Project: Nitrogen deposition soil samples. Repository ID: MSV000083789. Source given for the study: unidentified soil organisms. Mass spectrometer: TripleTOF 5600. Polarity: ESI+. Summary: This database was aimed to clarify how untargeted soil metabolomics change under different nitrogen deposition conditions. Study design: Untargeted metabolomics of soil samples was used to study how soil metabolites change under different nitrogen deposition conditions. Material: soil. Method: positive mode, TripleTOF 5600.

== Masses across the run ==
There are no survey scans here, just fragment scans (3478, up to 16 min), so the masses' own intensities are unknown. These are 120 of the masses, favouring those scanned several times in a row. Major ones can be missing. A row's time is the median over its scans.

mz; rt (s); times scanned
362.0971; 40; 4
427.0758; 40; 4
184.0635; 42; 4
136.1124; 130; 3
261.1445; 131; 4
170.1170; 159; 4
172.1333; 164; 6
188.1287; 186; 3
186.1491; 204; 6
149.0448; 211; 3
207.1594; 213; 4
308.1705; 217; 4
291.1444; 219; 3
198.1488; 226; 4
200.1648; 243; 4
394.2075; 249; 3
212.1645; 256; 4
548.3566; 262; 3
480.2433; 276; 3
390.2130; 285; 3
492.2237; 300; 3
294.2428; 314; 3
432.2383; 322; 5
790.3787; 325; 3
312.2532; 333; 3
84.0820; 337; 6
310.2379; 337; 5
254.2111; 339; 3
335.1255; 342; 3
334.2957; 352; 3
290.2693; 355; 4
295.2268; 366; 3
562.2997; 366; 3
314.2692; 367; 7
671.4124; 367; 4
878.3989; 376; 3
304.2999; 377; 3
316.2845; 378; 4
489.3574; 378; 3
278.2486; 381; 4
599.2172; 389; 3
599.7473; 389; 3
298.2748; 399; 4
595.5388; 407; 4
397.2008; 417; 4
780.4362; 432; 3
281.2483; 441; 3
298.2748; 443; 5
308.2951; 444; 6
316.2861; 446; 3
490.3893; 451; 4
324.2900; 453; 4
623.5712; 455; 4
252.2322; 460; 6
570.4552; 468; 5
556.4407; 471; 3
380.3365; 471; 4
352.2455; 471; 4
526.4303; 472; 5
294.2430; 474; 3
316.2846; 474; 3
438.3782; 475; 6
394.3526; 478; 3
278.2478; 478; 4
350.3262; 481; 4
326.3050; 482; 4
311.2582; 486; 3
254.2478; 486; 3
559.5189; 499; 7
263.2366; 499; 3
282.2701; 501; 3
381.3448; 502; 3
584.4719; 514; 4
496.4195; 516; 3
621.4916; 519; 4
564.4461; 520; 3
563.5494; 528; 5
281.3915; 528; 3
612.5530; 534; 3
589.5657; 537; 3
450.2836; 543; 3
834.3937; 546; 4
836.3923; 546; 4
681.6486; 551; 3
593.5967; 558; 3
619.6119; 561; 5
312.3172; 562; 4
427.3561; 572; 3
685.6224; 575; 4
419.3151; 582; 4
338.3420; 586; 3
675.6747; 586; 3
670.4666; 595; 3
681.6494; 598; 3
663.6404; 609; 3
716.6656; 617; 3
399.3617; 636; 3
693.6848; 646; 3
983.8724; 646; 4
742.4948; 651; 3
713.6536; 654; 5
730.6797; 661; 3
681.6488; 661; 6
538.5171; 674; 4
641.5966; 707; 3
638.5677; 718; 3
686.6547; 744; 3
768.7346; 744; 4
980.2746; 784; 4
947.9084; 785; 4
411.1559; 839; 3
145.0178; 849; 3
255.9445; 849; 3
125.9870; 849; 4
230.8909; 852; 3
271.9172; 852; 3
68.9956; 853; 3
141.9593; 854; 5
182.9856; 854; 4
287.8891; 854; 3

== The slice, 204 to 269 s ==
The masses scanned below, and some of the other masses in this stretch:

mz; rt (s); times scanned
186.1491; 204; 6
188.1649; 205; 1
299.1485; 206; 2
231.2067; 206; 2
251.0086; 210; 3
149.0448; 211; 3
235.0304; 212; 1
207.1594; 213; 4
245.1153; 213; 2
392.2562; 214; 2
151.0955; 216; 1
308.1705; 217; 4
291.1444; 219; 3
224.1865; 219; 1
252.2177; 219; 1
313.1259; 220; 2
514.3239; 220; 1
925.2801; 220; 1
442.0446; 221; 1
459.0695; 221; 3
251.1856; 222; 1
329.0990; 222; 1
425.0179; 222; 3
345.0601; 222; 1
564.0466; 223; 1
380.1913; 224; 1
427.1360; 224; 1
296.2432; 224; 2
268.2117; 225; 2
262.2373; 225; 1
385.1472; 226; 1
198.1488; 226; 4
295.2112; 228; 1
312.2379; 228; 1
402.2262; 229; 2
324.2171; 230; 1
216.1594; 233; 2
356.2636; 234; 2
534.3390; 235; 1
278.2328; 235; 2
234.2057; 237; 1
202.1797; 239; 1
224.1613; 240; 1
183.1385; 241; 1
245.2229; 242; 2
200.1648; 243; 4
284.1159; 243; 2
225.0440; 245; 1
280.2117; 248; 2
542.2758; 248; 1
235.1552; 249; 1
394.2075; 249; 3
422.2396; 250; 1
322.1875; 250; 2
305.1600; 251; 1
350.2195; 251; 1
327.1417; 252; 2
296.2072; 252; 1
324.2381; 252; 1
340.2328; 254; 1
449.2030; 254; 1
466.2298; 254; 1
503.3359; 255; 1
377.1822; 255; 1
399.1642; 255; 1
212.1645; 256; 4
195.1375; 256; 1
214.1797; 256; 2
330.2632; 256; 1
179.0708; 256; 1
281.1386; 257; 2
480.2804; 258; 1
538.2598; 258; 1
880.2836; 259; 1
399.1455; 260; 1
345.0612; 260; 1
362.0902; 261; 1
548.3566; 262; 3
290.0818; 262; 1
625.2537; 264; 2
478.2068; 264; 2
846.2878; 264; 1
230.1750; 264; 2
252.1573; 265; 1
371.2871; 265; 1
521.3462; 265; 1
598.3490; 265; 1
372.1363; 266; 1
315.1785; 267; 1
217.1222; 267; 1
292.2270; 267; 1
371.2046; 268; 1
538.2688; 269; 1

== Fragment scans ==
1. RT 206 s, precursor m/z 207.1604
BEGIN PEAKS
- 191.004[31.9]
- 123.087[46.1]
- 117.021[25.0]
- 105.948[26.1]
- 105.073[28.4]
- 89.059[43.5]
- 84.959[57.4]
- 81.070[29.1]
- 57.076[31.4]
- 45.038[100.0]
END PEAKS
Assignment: The ion is C10H23O4+. A better scan would help confirm this. Much of the strong signal is not assigned to this ion.

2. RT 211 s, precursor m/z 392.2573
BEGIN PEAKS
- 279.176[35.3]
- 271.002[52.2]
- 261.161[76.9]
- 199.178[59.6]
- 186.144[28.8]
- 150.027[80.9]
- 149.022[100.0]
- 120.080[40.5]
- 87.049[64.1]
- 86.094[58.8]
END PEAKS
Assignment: The ion is C21H34N3O4+. A better scan would help confirm this.

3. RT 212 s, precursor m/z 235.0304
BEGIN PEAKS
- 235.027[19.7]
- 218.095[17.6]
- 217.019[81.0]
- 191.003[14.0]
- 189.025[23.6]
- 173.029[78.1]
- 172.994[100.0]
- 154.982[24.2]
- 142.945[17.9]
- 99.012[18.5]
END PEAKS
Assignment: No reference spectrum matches. Tentative formulas, best first: C7H12N2O3PS+ 0.25. Precursor loses H2O to 217.019, CH2O2 to 189.025.

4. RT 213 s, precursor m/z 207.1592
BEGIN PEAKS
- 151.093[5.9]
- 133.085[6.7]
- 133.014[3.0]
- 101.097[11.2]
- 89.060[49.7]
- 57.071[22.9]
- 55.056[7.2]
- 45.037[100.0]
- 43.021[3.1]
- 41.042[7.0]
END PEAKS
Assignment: Triethylene glycol monobutyl ether, C10H22O4, [M+H]+, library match (level 2). SMILES CCCCOCCOCCOCCO. Class: Organic oxygen compounds > Organooxygen compounds.
Peaks: 133.085: C6H13O3+ (loss of C4H10O) | 101.097: C6H13O+ (loss of C4H10O3) | 89.060: C4H9O2+ (loss of C6H14O2) | 57.071: C4H9+ (loss of C6H14O4) | 55.056: C4H7+

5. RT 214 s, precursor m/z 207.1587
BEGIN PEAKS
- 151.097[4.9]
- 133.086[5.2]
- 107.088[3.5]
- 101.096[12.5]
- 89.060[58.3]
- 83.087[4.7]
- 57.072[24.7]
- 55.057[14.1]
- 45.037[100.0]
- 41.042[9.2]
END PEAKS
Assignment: Level 2: Triethylene glycol monobutyl ether | C10H22O4 | [M+H]+ | CCCCOCCOCCOCCO A positional isomer or stereoisomer could give the same spectrum. (Organooxygen compounds).
Peaks: 151.097: C6H15O4+ (loss of C4H8) | 133.086: C6H13O3+ (loss of C4H10O) | 101.096: C6H13O+ (loss of C4H10O3) | 89.060: C4H9O2+ (loss of C6H14O2)

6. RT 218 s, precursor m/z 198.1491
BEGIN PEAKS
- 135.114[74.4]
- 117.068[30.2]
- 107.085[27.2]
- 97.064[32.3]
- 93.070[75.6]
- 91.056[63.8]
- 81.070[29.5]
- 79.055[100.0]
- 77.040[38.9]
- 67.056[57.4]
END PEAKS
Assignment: The ion is C11H20NO2+.
Peaks: 107.085: C8H11+ (loss of C3H9NO2) | 97.064: C6H9O+ (loss of C5H11NO) | 93.070: C7H9+ (loss of C4H11NO2) | 81.070: C6H9+ (loss of C5H11NO2) | 79.055: C6H7+ (loss of C5H13NO2) | 77.040: C6H5+ | 67.056: C5H7+ (loss of C6H13NO2)

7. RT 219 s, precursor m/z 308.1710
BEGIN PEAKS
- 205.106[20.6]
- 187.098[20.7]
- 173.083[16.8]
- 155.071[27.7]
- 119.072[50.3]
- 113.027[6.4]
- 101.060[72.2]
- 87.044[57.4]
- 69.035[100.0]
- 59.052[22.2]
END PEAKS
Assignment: Ion C13H26NO7+, likely [M+NH4]+ of C13H22O7; structure open. Likely class: Carboxylic acids and derivatives.
Peaks: 205.106: C9H17O5+ (loss of C4H9NO2) | 187.098: C9H15O4+ (loss of C4H11NO3) | 155.071: C8H11O3+ | 119.072: C5H11O3+ (loss of C8H15NO4) | 101.060: C5H9O2+ | 87.044: C4H7O2+ | 69.035: C4H5O+
Candidates for C13H22O7 [M+NH4]+, with the chance of each: COC(=O)CC(C)OC(=O)CC(C)OC(=O)CC(C)O, p=0.46 | something else, p=0.54

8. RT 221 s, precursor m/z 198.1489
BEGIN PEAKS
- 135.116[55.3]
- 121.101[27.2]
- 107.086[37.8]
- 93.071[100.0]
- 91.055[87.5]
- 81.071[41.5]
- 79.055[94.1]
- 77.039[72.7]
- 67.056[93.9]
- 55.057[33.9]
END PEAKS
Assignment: The ion is C11H20NO2+.
Peaks: 135.116: C10H15+ (loss of CH5NO2) | 121.101: C9H13+ (loss of C2H7NO2) | 107.086: C8H11+ (loss of C3H9NO2) | 93.071: C7H9+ (loss of C4H11NO2) | 91.055: C7H7+ | 81.071: C6H9+ (loss of C5H11NO2) | 79.055: C6H7+ (loss of C5H13NO2) | 77.039: C6H5+ | 67.056: C5H7+ (loss of C6H13NO2)

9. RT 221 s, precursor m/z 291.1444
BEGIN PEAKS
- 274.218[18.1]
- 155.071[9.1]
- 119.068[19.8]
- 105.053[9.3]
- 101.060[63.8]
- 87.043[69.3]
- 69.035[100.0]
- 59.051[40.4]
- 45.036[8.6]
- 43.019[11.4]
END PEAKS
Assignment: Appears at about the same time as scan 7, and together they fit one molecule, C13H22O7, as [M+NH4]+ there and [M+H]+ here. [M+H]+ of C13H22O7; best candidate, uncertain: COC(=O)CC(C)OC(=O)CC(C)OC(=O)CC(C)O. Likely class: Carboxylic acids and derivatives.
Peaks: 155.071: C8H11O3+ (loss of C5H12O4) | 101.060: C5H9O2+ (loss of C8H14O5) | 87.043: C4H7O2+ | 69.035: C4H5O+ | 59.051: C3H7O+ | 43.019: C2H3O+
Candidates for C13H22O7 [M+H]+, with the chance of each: COC(=O)CC(C)OC(=O)CC(C)OC(=O)CC(C)O, p=0.52 | 3-[3-(4-hydroxybutanoyloxy)pentanoyloxy]butanoic acid, CCC(CC(=O)OC(C)CC(=O)O)OC(=O)CCCO, p=0.04 | something else, p=0.44

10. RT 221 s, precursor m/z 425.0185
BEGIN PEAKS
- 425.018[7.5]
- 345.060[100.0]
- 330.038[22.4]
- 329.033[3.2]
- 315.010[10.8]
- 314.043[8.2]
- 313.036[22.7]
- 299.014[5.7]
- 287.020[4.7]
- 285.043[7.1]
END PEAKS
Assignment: [M+H]+ of C17H12O11S; best candidate, uncertain: COc1cc2c(=O)oc3c(OC)c(OS(=O)(=O)O)cc4c(=O)oc(c1OC)c2c34. Likely class: Tannins.
Peaks: 425.018: C17H13O11S+ (precursor) | 345.060: C17H13O8+ (loss of SO3)
Candidates for C17H12O11S [M+H]+, with the chance of each: COc1cc2c(=O)oc3c(OC)c(OS(=O)(=O)O)cc4c(=O)oc(c1OC)c2c34, p=0.54 | something else, p=0.46

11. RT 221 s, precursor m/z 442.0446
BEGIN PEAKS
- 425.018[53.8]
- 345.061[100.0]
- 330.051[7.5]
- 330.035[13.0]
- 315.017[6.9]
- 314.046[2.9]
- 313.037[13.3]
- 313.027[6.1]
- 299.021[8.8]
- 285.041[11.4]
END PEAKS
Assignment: Comes out with scan 10, and the two masses fit one molecule, C17H12O11S, as [M+H]+ there and [M+NH4]+ here. Tentatively COc1cc2c(=O)oc3c(OC)c(OS(=O)(=O)O)cc4c(=O)oc(c1OC)c2c34 or a related isomer (C17H12O11S, [M+NH4]+).
Peaks: 425.018: C17H13O11S+ (loss of NH3) | 345.061: C17H13O8+ (loss of H3NO3S)
Candidates for C17H12O11S [M+NH4]+, with the chance of each: COc1cc2c(=O)oc3c(OC)c(OS(=O)(=O)O)cc4c(=O)oc(c1OC)c2c34, p=0.41 | something else, p=0.59

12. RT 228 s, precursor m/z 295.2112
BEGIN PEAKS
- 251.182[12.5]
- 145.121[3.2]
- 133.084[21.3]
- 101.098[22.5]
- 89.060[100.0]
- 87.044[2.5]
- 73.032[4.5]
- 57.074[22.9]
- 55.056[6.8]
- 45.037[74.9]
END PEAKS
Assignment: [M+H]+ of C14H30O6; best candidate, uncertain: 2-[2-[2-[2-(2-butoxyethoxy)ethoxy]ethoxy]ethoxy]ethanol, CCCCOCCOCCOCCOCCOCCO. Likely class: Organooxygen compounds.
Peaks: 133.084: C6H13O3+ (loss of C8H18O3) | 101.098: C6H13O+ (loss of C8H18O5) | 89.060: C4H9O2+
Candidates for C14H30O6 [M+H]+, with the chance of each: 2-[2-[2-[2-(2-butoxyethoxy)ethoxy]ethoxy]ethoxy]ethanol, CCCCOCCOCCOCCOCCOCCO, p=0.66 | something else, p=0.34

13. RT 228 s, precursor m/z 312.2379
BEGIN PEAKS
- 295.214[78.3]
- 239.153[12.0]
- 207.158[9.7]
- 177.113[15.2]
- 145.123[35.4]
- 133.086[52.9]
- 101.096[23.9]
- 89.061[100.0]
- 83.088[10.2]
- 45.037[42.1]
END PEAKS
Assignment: Appears at about the same time as scan 12, and the two masses fit one molecule, C14H30O6, as [M+H]+ there and [M+NH4]+ here. The ion is then C14H34NO6+.
Peaks: 295.214: C14H31O6+ (loss of NH3) | 207.158: C10H23O4+ (loss of C4H11NO2) | 145.123: C8H17O2+ | 133.086: C6H13O3+ | 101.096: C6H13O+ | 89.061: C4H9O2+
Candidates for C14H30O6 [M+NH4]+, with the chance of each: 2-[2-[2-[2-(2-butoxyethoxy)ethoxy]ethoxy]ethoxy]ethanol, CCCCOCCOCCOCCOCCOCCO, p=0.46 | something else, p=0.54

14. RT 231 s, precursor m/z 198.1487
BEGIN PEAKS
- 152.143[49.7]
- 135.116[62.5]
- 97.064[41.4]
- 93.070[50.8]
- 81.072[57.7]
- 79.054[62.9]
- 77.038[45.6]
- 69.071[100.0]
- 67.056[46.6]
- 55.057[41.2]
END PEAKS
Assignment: The ion is C11H20NO2+.
Peaks: 152.143: C10H18N+ (loss of CH2O2) | 135.116: C10H15+ (loss of CH5NO2) | 97.064: C6H9O+ (loss of C5H11NO) | 93.070: C7H9+ (loss of C4H11NO2) | 81.072: C6H9+ (loss of C5H11NO2) | 79.054: C6H7+ (loss of C5H13NO2) | 77.038: C6H5+ | 69.071: C5H9+ (loss of C6H11NO2) | 67.056: C5H7+ (loss of C6H13NO2)
Candidates for C11H19NO2 [M+H]+, with the chance of each: azacyclododecane-2,12-dione, O=C1CCCCCCCCCC(=O)N1, p=0.13 | something else, p=0.87

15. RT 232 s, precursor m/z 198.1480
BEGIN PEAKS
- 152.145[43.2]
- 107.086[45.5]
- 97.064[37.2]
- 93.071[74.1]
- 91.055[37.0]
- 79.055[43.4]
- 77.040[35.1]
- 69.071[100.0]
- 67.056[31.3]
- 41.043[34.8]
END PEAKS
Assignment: The ion is C11H20NO2+.
Peaks: 152.145: C10H18N+ (loss of CH2O2) | 107.086: C8H11+ (loss of C3H9NO2) | 97.064: C6H9O+ (loss of C5H11NO) | 93.071: C7H9+ (loss of C4H11NO2) | 91.055: C7H7+ | 79.055: C6H7+ (loss of C5H13NO2) | 77.040: C6H5+ | 69.071: C5H9+ (loss of C6H11NO2)
Candidates for C11H19NO2 [M+H]+, with the chance of each: azacyclododecane-2,12-dione, O=C1CCCCCCCCCC(=O)N1, p=0.10 | something else, p=0.90

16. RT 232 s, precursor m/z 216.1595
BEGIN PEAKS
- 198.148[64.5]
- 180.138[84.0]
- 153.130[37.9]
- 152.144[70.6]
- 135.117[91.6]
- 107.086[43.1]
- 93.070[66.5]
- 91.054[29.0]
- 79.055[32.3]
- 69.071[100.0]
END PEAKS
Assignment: Ion C11H22NO3+, likely [M+H]+ of C11H21NO3; structure open. Likely class: Fatty Acyls.
Peaks: 198.148: C11H20NO2+ (loss of H2O) | 180.138: C11H18NO+ (loss of 2 H2O) | 152.144: C10H18N+ (loss of CH2O2 + H2O) | 135.117: C10H15+ | 107.086: C8H11+ | 93.070: C7H9+ | 91.054: C7H7+ | 79.055: C6H7+ | 69.071: C5H9+ (loss of C6H13NO3)
Candidates for C11H21NO3 [M+H]+, with the chance of each: 11-amino-11-oxoundecanoic acid, NC(=O)CCCCCCCCCC(=O)O (in silico), p=0.18 | something else, p=0.82

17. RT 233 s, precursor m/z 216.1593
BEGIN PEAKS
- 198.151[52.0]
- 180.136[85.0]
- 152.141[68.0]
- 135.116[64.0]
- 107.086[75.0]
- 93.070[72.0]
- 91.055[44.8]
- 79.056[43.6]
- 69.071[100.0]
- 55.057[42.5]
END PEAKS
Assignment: Ion C11H22NO3+, likely [M+H]+ of C11H21NO3; structure open. Likely class: Fatty Acyls.
Peaks: 198.151: C11H20NO2+ (loss of H2O) | 135.116: C10H15+ | 107.086: C8H11+ | 93.070: C7H9+ | 91.055: C7H7+ | 69.071: C5H9+ (loss of C6H13NO3)
Candidates for C11H21NO3 [M+H]+, with the chance of each: 11-amino-11-oxoundecanoic acid, NC(=O)CCCCCCCCCC(=O)O (in silico), p=0.18 | something else, p=0.82

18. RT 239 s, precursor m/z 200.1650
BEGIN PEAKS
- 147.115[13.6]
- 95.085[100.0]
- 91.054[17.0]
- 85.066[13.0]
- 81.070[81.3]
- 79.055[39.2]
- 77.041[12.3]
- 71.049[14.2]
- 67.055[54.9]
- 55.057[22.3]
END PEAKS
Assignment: The ion is C11H22NO2+.
Peaks: 95.085: C7H11+ (loss of C4H11NO2) | 91.054: C7H7+ | 85.066: C5H9O+ (loss of C6H13NO) | 81.070: C6H9+ (loss of C5H13NO2) | 79.055: C6H7+ | 71.049: C4H7O+ (loss of C7H15NO) | 67.055: C5H7+ (loss of C6H15NO2)

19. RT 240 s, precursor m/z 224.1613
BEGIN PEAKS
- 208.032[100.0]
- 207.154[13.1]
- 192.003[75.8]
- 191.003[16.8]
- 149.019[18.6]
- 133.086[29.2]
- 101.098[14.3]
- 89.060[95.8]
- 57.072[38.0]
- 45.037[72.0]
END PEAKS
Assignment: The ion is C11H23NNaO2+. This ion alone may not settle the call. Much of the strong signal is not assigned to this ion.

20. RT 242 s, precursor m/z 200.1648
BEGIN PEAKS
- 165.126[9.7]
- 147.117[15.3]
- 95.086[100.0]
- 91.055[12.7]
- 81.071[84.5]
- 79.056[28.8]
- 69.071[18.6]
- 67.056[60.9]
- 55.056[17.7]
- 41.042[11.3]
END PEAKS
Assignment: The ion is C11H22NO2+.
Peaks: 165.126: C11H17O+ (loss of H2O + NH3) | 147.117: C11H15+ (loss of 2 H2O + NH3) | 95.086: C7H11+ (loss of C4H11NO2) | 91.055: C7H7+ | 81.071: C6H9+ (loss of C5H13NO2) | 79.056: C6H7+ | 69.071: C5H9+ (loss of C6H13NO2)

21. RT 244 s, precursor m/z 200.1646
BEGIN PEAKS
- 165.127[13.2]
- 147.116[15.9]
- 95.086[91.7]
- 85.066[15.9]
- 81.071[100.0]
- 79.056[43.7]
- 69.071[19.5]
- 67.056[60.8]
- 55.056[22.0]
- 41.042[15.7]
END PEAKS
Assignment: The ion is C11H22NO2+.
Peaks: 165.127: C11H17O+ (loss of H2O + NH3) | 147.116: C11H15+ (loss of 2 H2O + NH3) | 95.086: C7H11+ (loss of C4H11NO2) | 85.066: C5H9O+ (loss of C6H13NO) | 81.071: C6H9+ (loss of C5H13NO2) | 79.056: C6H7+ | 69.071: C5H9+ (loss of C6H13NO2) | 67.056: C5H7+ (loss of C6H15NO2)

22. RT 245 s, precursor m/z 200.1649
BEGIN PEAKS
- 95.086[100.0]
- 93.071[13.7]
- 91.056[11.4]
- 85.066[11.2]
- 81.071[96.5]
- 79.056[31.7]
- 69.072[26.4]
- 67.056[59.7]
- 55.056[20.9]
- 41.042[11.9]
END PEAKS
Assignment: The ion is C11H22NO2+.
Peaks: 95.086: C7H11+ (loss of C4H11NO2) | 93.071: C7H9+ | 85.066: C5H9O+ (loss of C6H13NO) | 81.071: C6H9+ (loss of C5H13NO2) | 79.056: C6H7+ | 69.072: C5H9+ (loss of C6H13NO2) | 67.056: C5H7+ (loss of C6H15NO2)

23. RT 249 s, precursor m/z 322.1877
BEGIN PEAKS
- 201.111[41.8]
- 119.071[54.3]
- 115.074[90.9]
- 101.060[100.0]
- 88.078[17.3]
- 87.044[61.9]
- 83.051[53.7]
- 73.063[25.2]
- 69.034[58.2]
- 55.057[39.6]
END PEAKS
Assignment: Ion C14H28NO7+, likely [M+NH4]+ of C14H24O7; structure open. Likely class: Carboxylic acids and derivatives.
Peaks: 201.111: C10H17O4+ (loss of C4H11NO3) | 119.071: C5H11O3+ | 115.074: C6H11O2+ | 101.060: C5H9O2+ | 87.044: C4H7O2+ | 69.034: C4H5O+
Candidates for C14H24O7 [M+NH4]+, with the chance of each: COC(=O)CC(C)OC(=O)CC(C)OC(=O)CC(C)OC, p=0.14 | CCC(CC(=O)OC(C)CC(=O)OC)OC(=O)CC(C)O (in silico), p=0.03 | something else, p=0.83

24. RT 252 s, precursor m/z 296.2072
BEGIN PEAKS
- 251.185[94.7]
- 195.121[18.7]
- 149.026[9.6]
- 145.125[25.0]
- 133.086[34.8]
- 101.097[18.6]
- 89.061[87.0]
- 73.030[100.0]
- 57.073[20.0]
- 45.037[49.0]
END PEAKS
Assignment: Ion C13H30NO6+, likely [M+NH4]+ of C13H26O6; structure open.
Peaks: 251.185: C12H27O5+ (loss of CH3NO) | 133.086: C6H13O3+ (loss of C7H17NO3) | 101.097: C6H13O+ (loss of C7H17NO5) | 89.061: C4H9O2+ | 73.030: C3H5O2+
Candidates for C13H26O6 [M+NH4]+, with the chance of each: CCCCOCCOCCOCCOCCOC=O (in silico), p=0.22 | something else, p=0.78

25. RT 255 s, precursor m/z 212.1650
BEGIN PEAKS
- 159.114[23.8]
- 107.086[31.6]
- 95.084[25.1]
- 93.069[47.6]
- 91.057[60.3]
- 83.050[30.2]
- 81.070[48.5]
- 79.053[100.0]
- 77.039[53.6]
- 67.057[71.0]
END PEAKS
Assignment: The ion is C12H22NO2+.
Peaks: 107.086: C8H11+ (loss of C4H11NO2) | 93.069: C7H9+ (loss of C5H13NO2) | 83.050: C5H7O+ (loss of C7H15NO) | 81.070: C6H9+ (loss of C6H13NO2) | 79.053: C6H7+ (loss of C6H15NO2) | 77.039: C6H5+

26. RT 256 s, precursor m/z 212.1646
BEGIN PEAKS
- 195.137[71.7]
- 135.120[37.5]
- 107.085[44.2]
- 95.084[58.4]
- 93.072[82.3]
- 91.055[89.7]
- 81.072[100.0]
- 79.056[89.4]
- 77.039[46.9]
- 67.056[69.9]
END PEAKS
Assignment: Ion C12H22NO2+, likely [M+H]+ of C12H21NO2; structure open.
Peaks: 195.137: C12H19O2+ (loss of NH3) | 107.085: C8H11+ (loss of C4H11NO2) | 91.055: C7H7+ | 79.056: C6H7+ (loss of C6H15NO2) | 77.039: C6H5+ | 67.056: C5H7+ (loss of C7H15NO2)

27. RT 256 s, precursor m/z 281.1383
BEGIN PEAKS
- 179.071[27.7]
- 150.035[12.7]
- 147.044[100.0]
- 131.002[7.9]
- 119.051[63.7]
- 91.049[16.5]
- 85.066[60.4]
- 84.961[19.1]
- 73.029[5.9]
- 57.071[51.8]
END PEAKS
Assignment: Ion C15H21O5+, likely [M+H]+ of C15H20O5; structure open.
Peaks: 179.071: C10H11O3+ (loss of C5H10O2) | 147.044: C9H7O2+ (loss of C6H14O3) | 119.051: C8H7O+ (loss of C7H14O4) | 85.066: C5H9O+ (loss of C10H12O4) | 73.029: C3H5O2+ | 57.071: C4H9+

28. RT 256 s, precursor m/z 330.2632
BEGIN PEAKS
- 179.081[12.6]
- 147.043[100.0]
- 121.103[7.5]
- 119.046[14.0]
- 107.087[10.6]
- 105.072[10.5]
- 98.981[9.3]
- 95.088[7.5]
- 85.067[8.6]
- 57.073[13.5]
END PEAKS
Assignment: Tentative composition C18H36NO4+. A better scan would help confirm this.

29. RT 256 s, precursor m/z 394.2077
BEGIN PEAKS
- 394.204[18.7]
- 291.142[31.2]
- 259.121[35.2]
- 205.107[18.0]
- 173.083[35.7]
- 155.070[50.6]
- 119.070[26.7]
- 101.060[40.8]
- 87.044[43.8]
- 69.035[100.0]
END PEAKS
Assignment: The ion is C17H32NO9+. Likely class: Carboxylic acids and derivatives.
Peaks: 394.204: C17H32NO9+ (precursor) | 291.142: C13H23O7+ (loss of C4H9NO2) | 205.107: C9H17O5+ (loss of C8H15NO4) | 155.070: C8H11O3+ | 119.070: C5H11O3+ | 101.060: C5H9O2+ | 87.044: C4H7O2+ | 69.035: C4H5O+

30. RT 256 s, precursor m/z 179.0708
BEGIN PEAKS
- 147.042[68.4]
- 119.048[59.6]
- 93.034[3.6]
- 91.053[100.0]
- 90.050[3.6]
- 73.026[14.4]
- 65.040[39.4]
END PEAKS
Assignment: [M+H]+ of C10H10O3; best candidate, uncertain: Methyl 4-hydroxycinnamate, COC(=O)C=Cc1ccc(O)cc1.
Peaks: 119.048: C8H7O+ (loss of C2H4O2) | 91.053: C7H7+ (loss of C3H4O3) | 65.040: C5H5+ (loss of C5H6O3)
Candidates for C10H10O3 [M+H]+, with the chance of each: Methyl 4-hydroxycinnamate, COC(=O)C=Cc1ccc(O)cc1, p=0.68 | something else, p=0.32

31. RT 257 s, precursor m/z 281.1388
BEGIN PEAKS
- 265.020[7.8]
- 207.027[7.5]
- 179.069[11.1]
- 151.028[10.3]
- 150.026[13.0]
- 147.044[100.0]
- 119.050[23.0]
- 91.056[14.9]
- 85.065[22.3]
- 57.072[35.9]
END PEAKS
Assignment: Ion C15H21O5+, likely [M+H]+ of C15H20O5; structure open.
Peaks: 179.069: C10H11O3+ (loss of C5H10O2) | 147.044: C9H7O2+ (loss of C6H14O3) | 119.050: C8H7O+ (loss of C7H14O4) | 91.056: C7H7+ (loss of C8H14O5) | 85.065: C5H9O+ (loss of C10H12O4)

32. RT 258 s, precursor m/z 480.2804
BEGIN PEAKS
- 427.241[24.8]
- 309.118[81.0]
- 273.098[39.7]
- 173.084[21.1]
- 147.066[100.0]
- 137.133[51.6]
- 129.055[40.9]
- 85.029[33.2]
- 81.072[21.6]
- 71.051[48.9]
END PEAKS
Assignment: Tentative composition C22H42NO10+.
Peaks: 309.118: C12H21O9+ (loss of C10H21NO) | 147.066: C6H11O4+ | 137.133: C10H17+ | 129.055: C6H9O3+ | 85.029: C4H5O2+ | 81.072: C6H9+ | 71.051: C4H7O+

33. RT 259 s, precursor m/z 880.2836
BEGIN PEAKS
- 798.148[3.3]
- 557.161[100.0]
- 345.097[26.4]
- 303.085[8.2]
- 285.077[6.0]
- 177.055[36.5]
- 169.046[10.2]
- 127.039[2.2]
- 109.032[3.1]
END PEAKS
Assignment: Tentatively COc1cc(C=CC(=O)OCC2OC(COC(C)=O)(OC3OC(COC(C)=O)C(OC(C)=O)C(O)C3OC(C)=O)C(OC(=O)C=Cc3ccc(O)c(OC)c3)C2O)ccc1O or a related isomer (C40H46O21, [M+NH4]+). Likely class: Carboxylic acids and derivatives.
Peaks: 345.097: C18H17O7+ | 303.085: C16H15O6+ | 285.077: C16H13O5+ | 177.055: C10H9O3+

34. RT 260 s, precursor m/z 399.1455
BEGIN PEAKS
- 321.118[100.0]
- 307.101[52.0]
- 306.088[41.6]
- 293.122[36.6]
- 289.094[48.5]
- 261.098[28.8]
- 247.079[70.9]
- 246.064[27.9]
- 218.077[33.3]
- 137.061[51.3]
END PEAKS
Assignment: Tentative composition C22H23O7+. A better scan would help confirm this. Much of the strong signal is not assigned to this ion.

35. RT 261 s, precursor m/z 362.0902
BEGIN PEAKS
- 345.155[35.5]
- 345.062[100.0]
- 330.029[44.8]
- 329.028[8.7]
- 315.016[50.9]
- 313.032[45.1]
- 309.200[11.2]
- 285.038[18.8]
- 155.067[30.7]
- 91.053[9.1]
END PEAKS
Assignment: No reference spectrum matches. Tentative formulas, best first: C15H18F2NO5S+ 0.10. Precursor loses NH3 to 345.062.

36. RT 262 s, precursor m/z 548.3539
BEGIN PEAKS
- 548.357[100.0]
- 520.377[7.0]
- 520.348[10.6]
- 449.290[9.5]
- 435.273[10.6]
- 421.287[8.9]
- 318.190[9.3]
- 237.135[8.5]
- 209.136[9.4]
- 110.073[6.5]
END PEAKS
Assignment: Ion C27H46N7O5+, likely [M+H]+ of C27H45N7O5; structure open. A better scan would help confirm this.
Peaks: 548.357: C27H46N7O5+ (precursor) | 449.290: C22H37N6O4+ (loss of C5H9NO) | 237.135: C11H17N4O2+

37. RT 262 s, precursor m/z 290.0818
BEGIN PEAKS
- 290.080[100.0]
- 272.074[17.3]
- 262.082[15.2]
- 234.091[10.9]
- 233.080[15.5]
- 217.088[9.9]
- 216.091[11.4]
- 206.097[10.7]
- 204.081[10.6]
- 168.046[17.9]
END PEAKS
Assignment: Ion C18H12NO3+, likely [M+H]+ of C18H11NO3; structure open.

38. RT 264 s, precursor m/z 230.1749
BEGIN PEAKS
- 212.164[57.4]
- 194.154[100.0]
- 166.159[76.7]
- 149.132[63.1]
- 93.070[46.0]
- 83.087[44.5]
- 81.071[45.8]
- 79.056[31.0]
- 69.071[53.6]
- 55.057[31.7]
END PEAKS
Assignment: Level 3: related to the [M+H]+ ion of Dodecanedioic acid, O=C(O)CCCCCCCCCCC(=O)O, with +HN -O (-0.9840 Da). That gives C12H23NO3 ([M+H]+). Reads as O replaced by NH (such as acid to amide). The link is tentative.
Peaks: 212.164: C12H22NO2+ (loss of H2O) | 194.154: C12H20NO+ (loss of 2 H2O) | 166.159: C11H20N+ (loss of CH2O2 + H2O) | 149.132: C11H17+ | 93.070: C7H9+ | 83.087: C6H11+ (loss of C6H13NO3) | 81.071: C6H9+ (loss of C6H15NO3) | 69.071: C5H9+ (loss of C7H15NO3)

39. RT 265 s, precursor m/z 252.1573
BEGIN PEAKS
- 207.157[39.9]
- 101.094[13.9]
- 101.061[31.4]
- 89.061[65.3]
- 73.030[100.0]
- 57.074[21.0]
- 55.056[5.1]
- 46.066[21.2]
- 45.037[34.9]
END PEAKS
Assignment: Appears at about the same time as scan 38, and the two masses fit one molecule, C12H23NO3, as [M+H]+ there and [M+Na]+ here. From this scan alone: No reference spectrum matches. No confident formula. Small ions: 89.061 C4H9O2+, 73.030 C3H5O2+, 55.056 C4H7+, 46.066 C2H8N+. Commonly read as 89.061 (polyethylene glycol unit), though other structures fit.

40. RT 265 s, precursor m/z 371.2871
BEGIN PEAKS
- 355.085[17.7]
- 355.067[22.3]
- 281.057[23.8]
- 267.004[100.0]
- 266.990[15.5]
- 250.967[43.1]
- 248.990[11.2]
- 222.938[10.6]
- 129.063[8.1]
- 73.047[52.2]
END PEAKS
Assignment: Likely siloxane background ion.

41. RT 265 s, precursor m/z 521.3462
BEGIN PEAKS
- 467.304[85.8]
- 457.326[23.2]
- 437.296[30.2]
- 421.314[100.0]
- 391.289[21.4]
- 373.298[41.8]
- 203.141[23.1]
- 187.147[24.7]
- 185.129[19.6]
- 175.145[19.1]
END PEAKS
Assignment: Tentative composition C30H49O7+.
Peaks: 467.304: C26H43O7+ (loss of C4H6) | 373.298: C21H41O5+ (loss of C9H8O2) | 187.147: C14H19+

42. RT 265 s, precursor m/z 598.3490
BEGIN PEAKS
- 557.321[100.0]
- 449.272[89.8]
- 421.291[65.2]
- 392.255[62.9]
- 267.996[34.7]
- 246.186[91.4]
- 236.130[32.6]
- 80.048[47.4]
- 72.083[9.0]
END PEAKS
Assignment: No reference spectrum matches. Tentative formulas, best first: C31H53NO8P+ 0.12.

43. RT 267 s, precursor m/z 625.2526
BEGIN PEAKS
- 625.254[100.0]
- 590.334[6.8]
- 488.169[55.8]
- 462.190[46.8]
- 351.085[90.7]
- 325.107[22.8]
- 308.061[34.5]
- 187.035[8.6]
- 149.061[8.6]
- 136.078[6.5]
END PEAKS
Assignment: [M+H]+ of C36H36N2O8; probably Grossamide or its isomer, COc1cc(C2Oc3c(OC)cc(C=CC(=O)NCCc4ccc(O)cc4)cc3C2C(=O)NCCc2ccc(O)cc2)ccc1O or a near isomer. Likely class: 2-arylbenzofuran flavonoids.
Peaks: 625.254: C36H37N2O8+ (precursor) | 488.169: C28H26NO7+ (loss of C8H11NO) | 187.035: C6H7N2O5+ | 149.061: C9H9O2+
Candidates for C36H36N2O8 [M+H]+, with the chance of each: Grossamide or its isomer, COc1cc(C2Oc3c(OC)cc(C=CC(=O)NCCc4ccc(O)cc4)cc3C2C(=O)NCCc2ccc(O)cc2)ccc1O, p=0.34 | COc1cc(C=C(C(=O)NCCc2ccc(O)cc2)C(=Cc2ccc(O)c(OC)c2)C(=O)NCCc2ccc(O)cc2)ccc1O, p=0.05 | COc1cc(O)cc(C2Oc3c(OC)cc(C=CC(=O)NCCc4ccc(O)cc4)cc3C2C(=O)NCCc2ccc(O)cc2)c1, p=0.03 | something else, p=0.58

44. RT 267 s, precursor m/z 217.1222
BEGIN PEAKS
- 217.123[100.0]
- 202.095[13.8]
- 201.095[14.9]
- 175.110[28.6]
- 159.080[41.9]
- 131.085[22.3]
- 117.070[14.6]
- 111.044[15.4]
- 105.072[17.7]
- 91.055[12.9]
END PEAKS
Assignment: Tentative composition C14H17O2+.
Peaks: 217.123: C14H17O2+ (precursor) | 175.110: C12H15O+ (loss of C2H2O) | 159.080: C11H11O+ (loss of C3H6O) | 131.085: C10H11+ (loss of C4H6O2) | 117.070: C9H9+ (loss of C5H8O2) | 111.044: C6H7O2+ (loss of C8H10) | 91.055: C7H7+ (loss of C7H10O2)

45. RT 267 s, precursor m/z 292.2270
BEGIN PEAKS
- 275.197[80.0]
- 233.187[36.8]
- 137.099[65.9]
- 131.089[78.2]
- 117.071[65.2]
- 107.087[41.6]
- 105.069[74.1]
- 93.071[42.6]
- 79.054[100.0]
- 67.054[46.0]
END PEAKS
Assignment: The ion is C18H30NO2+.
Peaks: 117.071: C9H9+ (loss of C9H21NO2) | 107.087: C8H11+ (loss of C10H19NO2) | 105.069: C8H9+ (loss of C10H21NO2) | 93.071: C7H9+ (loss of C11H21NO2) | 79.054: C6H7+ | 67.054: C5H7+

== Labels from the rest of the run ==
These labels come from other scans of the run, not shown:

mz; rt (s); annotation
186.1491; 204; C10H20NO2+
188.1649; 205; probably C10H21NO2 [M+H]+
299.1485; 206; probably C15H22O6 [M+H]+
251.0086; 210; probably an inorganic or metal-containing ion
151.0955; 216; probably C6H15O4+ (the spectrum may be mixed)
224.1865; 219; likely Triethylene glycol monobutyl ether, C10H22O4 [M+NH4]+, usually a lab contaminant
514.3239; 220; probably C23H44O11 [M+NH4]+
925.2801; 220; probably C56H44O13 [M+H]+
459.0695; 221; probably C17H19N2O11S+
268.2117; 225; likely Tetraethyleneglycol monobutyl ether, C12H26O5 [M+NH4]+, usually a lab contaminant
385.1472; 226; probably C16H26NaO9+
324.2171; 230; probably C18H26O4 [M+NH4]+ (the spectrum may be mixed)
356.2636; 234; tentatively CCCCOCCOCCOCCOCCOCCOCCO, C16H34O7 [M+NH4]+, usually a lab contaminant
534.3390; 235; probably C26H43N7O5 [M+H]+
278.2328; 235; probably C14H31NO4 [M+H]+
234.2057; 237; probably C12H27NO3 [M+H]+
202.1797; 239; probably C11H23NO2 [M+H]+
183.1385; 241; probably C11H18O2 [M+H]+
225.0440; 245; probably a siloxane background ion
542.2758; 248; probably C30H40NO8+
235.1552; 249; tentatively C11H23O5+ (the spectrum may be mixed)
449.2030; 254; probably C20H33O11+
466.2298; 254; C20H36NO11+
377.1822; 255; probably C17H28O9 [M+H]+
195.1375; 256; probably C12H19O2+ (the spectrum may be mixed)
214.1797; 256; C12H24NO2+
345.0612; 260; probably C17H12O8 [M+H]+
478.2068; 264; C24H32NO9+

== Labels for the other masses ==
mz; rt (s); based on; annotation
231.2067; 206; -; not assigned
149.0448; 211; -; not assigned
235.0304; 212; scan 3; not assigned
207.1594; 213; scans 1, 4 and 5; putatively Triethylene glycol monobutyl ether, C10H22O4 [M+H]+, usually a lab contaminant
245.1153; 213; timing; probably [M+K]+ of the molecule that gives 207.1594 (putatively Triethylene glycol monobutyl ether), usually a lab contaminant
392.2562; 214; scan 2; probably C21H34N3O4+
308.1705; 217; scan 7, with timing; probably [M+NH4]+ of the molecule that gives 291.1444 (tentatively COC(=O)CC(C)OC(=O)CC(C)OC(=O)CC(C)O)
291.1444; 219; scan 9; tentatively COC(=O)CC(C)OC(=O)CC(C)OC(=O)CC(C)O, C13H22O7 [M+H]+
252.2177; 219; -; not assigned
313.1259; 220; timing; probably [M+Na]+ of the molecule that gives 291.1444 (tentatively COC(=O)CC(C)OC(=O)CC(C)OC(=O)CC(C)O)
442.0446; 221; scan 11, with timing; probably [M+NH4]+ of the molecule that gives 425.0179 (C17H12O11S)
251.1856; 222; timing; probably [M+H]+ of the molecule that gives 268.2117 (likely Tetraethyleneglycol monobutyl ether), usually a lab contaminant
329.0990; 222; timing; probably [M+K]+ of the molecule that gives 291.1444 (tentatively COC(=O)CC(C)OC(=O)CC(C)OC(=O)CC(C)O)
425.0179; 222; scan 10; tentatively COc1cc2c(=O)oc3c(OC)c(OS(=O)(=O)O)cc4c(=O)oc(c1OC)c2c34, C17H12O11S [M+H]+
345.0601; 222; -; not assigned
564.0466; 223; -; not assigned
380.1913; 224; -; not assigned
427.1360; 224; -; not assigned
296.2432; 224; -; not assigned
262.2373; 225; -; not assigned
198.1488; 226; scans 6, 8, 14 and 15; C11H20NO2+
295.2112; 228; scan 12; tentatively 2-[2-[2-[2-(2-butoxyethoxy)ethoxy]ethoxy]ethoxy]ethanol, C14H30O6 [M+H]+, usually a lab contaminant
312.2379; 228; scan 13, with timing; probably [M+NH4]+ of the molecule that gives 295.2112 (C14H30O6), usually a lab contaminant
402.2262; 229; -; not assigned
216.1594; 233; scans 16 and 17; probably C11H21NO3 [M+H]+
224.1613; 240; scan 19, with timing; probably [M+Na]+ of the molecule that gives 202.1797 (C11H23NO2)
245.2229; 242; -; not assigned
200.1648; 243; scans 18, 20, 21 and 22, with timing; probably [M+NH4]+ of the molecule that gives 183.1385 (C11H18O2)
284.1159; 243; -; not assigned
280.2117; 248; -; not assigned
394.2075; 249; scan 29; C17H32NO9+
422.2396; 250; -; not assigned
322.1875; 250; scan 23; probably C14H24O7 [M+NH4]+
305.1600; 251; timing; probably [M+H]+ of the molecule that gives 322.1875 (C14H24O7)
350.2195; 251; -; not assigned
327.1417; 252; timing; probably [M+Na]+ of the molecule that gives 322.1875 (C14H24O7)
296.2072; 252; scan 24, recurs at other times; probably C13H26O6 [M+NH4]+ (perhaps background, or a peak's tail)
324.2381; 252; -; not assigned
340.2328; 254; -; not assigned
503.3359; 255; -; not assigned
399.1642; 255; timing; probably [M+Na]+ of the molecule that gives 377.1822 (C17H28O9)
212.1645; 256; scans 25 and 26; probably C12H21NO2 [M+H]+
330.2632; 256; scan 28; tentatively C18H36NO4+
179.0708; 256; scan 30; tentatively Methyl 4-hydroxycinnamate, C10H10O3 [M+H]+
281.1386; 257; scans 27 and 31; probably C15H20O5 [M+H]+
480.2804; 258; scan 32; tentatively C22H42NO10+
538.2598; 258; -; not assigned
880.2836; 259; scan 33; tentatively COc1cc(C=CC(=O)OCC2OC(COC(C)=O)(OC3OC(COC(C)=O)C(OC(C)=O)C(O)C3OC(C)=O)C(OC(=O)C=Cc3ccc(O)c(OC)c3)C2O)ccc1O or an isomer, C40H46O21 [M+NH4]+
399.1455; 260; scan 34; tentatively C22H23O7+ (the spectrum may be mixed)
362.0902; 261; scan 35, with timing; probably [M+NH4]+ of the molecule that gives 345.0612 (C17H12O8)
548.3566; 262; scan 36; probably C27H45N7O5 [M+H]+
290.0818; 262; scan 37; probably C18H11NO3 [M+H]+
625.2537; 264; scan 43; likely Grossamide or its isomer, C36H36N2O8 [M+H]+
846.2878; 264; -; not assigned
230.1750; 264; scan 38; probably C12H23NO3 [M+H]+
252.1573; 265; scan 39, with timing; probably [M+Na]+ of the molecule that gives 230.1750 (C12H23NO3)
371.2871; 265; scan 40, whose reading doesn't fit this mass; not assigned
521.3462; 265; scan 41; tentatively C30H49O7+
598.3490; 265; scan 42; not assigned
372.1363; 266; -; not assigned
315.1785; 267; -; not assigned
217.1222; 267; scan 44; tentatively C14H17O2+
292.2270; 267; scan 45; C18H30NO2+
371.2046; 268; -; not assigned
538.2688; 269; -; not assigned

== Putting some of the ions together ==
- At 213 s, 2 masses probably come from one molecule, putatively Triethylene glycol monobutyl ether (C10H22O4), usually a lab contaminant: 207.1594 [M+H]+ and 245.1153 [M+K]+.
- At 219 s, 4 masses probably come from one molecule, tentatively COC(=O)CC(C)OC(=O)CC(C)OC(=O)CC(C)O (C13H22O7): 291.1444 [M+H]+, 313.1259 [M+Na]+, 308.1705 [M+NH4]+ and 329.0990 [M+K]+.
- At 222 s, 2 masses probably come from one molecule, tentatively COc1cc2c(=O)oc3c(OC)c(OS(=O)(=O)O)cc4c(=O)oc(c1OC)c2c34 (C17H12O11S): 425.0179 [M+H]+ and 442.0446 [M+NH4]+.
- At 225 s, 2 masses probably come from one molecule, likely Tetraethyleneglycol monobutyl ether (C12H26O5), usually a lab contaminant: 268.2117 [M+NH4]+ and 251.1856 [M+H]+.
- At 228 s, 2 masses probably come from one molecule, tentatively 2-[2-[2-[2-(2-butoxyethoxy)ethoxy]ethoxy]ethoxy]ethanol (C14H30O6), usually a lab contaminant: 295.2112 [M+H]+ and 312.2379 [M+NH4]+.
- At 239 s, 2 masses probably come from one molecule, C11H23NO2: 202.1797 [M+H]+ and 224.1613 [M+Na]+.
- At 241 s, 2 masses probably come from one molecule, C11H18O2: 183.1385 [M+H]+ and 200.1648 [M+NH4]+.
- At 250 s, 3 masses probably come from one molecule, C14H24O7: 322.1875 [M+NH4]+, 305.1600 [M+H]+ and 327.1417 [M+Na]+.
- At 255 s, 2 masses probably come from one molecule, C17H28O9: 377.1822 [M+H]+ and 399.1642 [M+Na]+.
- At 260 s, 2 masses probably come from one molecule, C17H12O8: 345.0612 [M+H]+ and 362.0902 [M+NH4]+.
- At 264 s, 2 masses probably come from one molecule, C12H23NO3: 230.1750 [M+H]+ and 252.1573 [M+Na]+.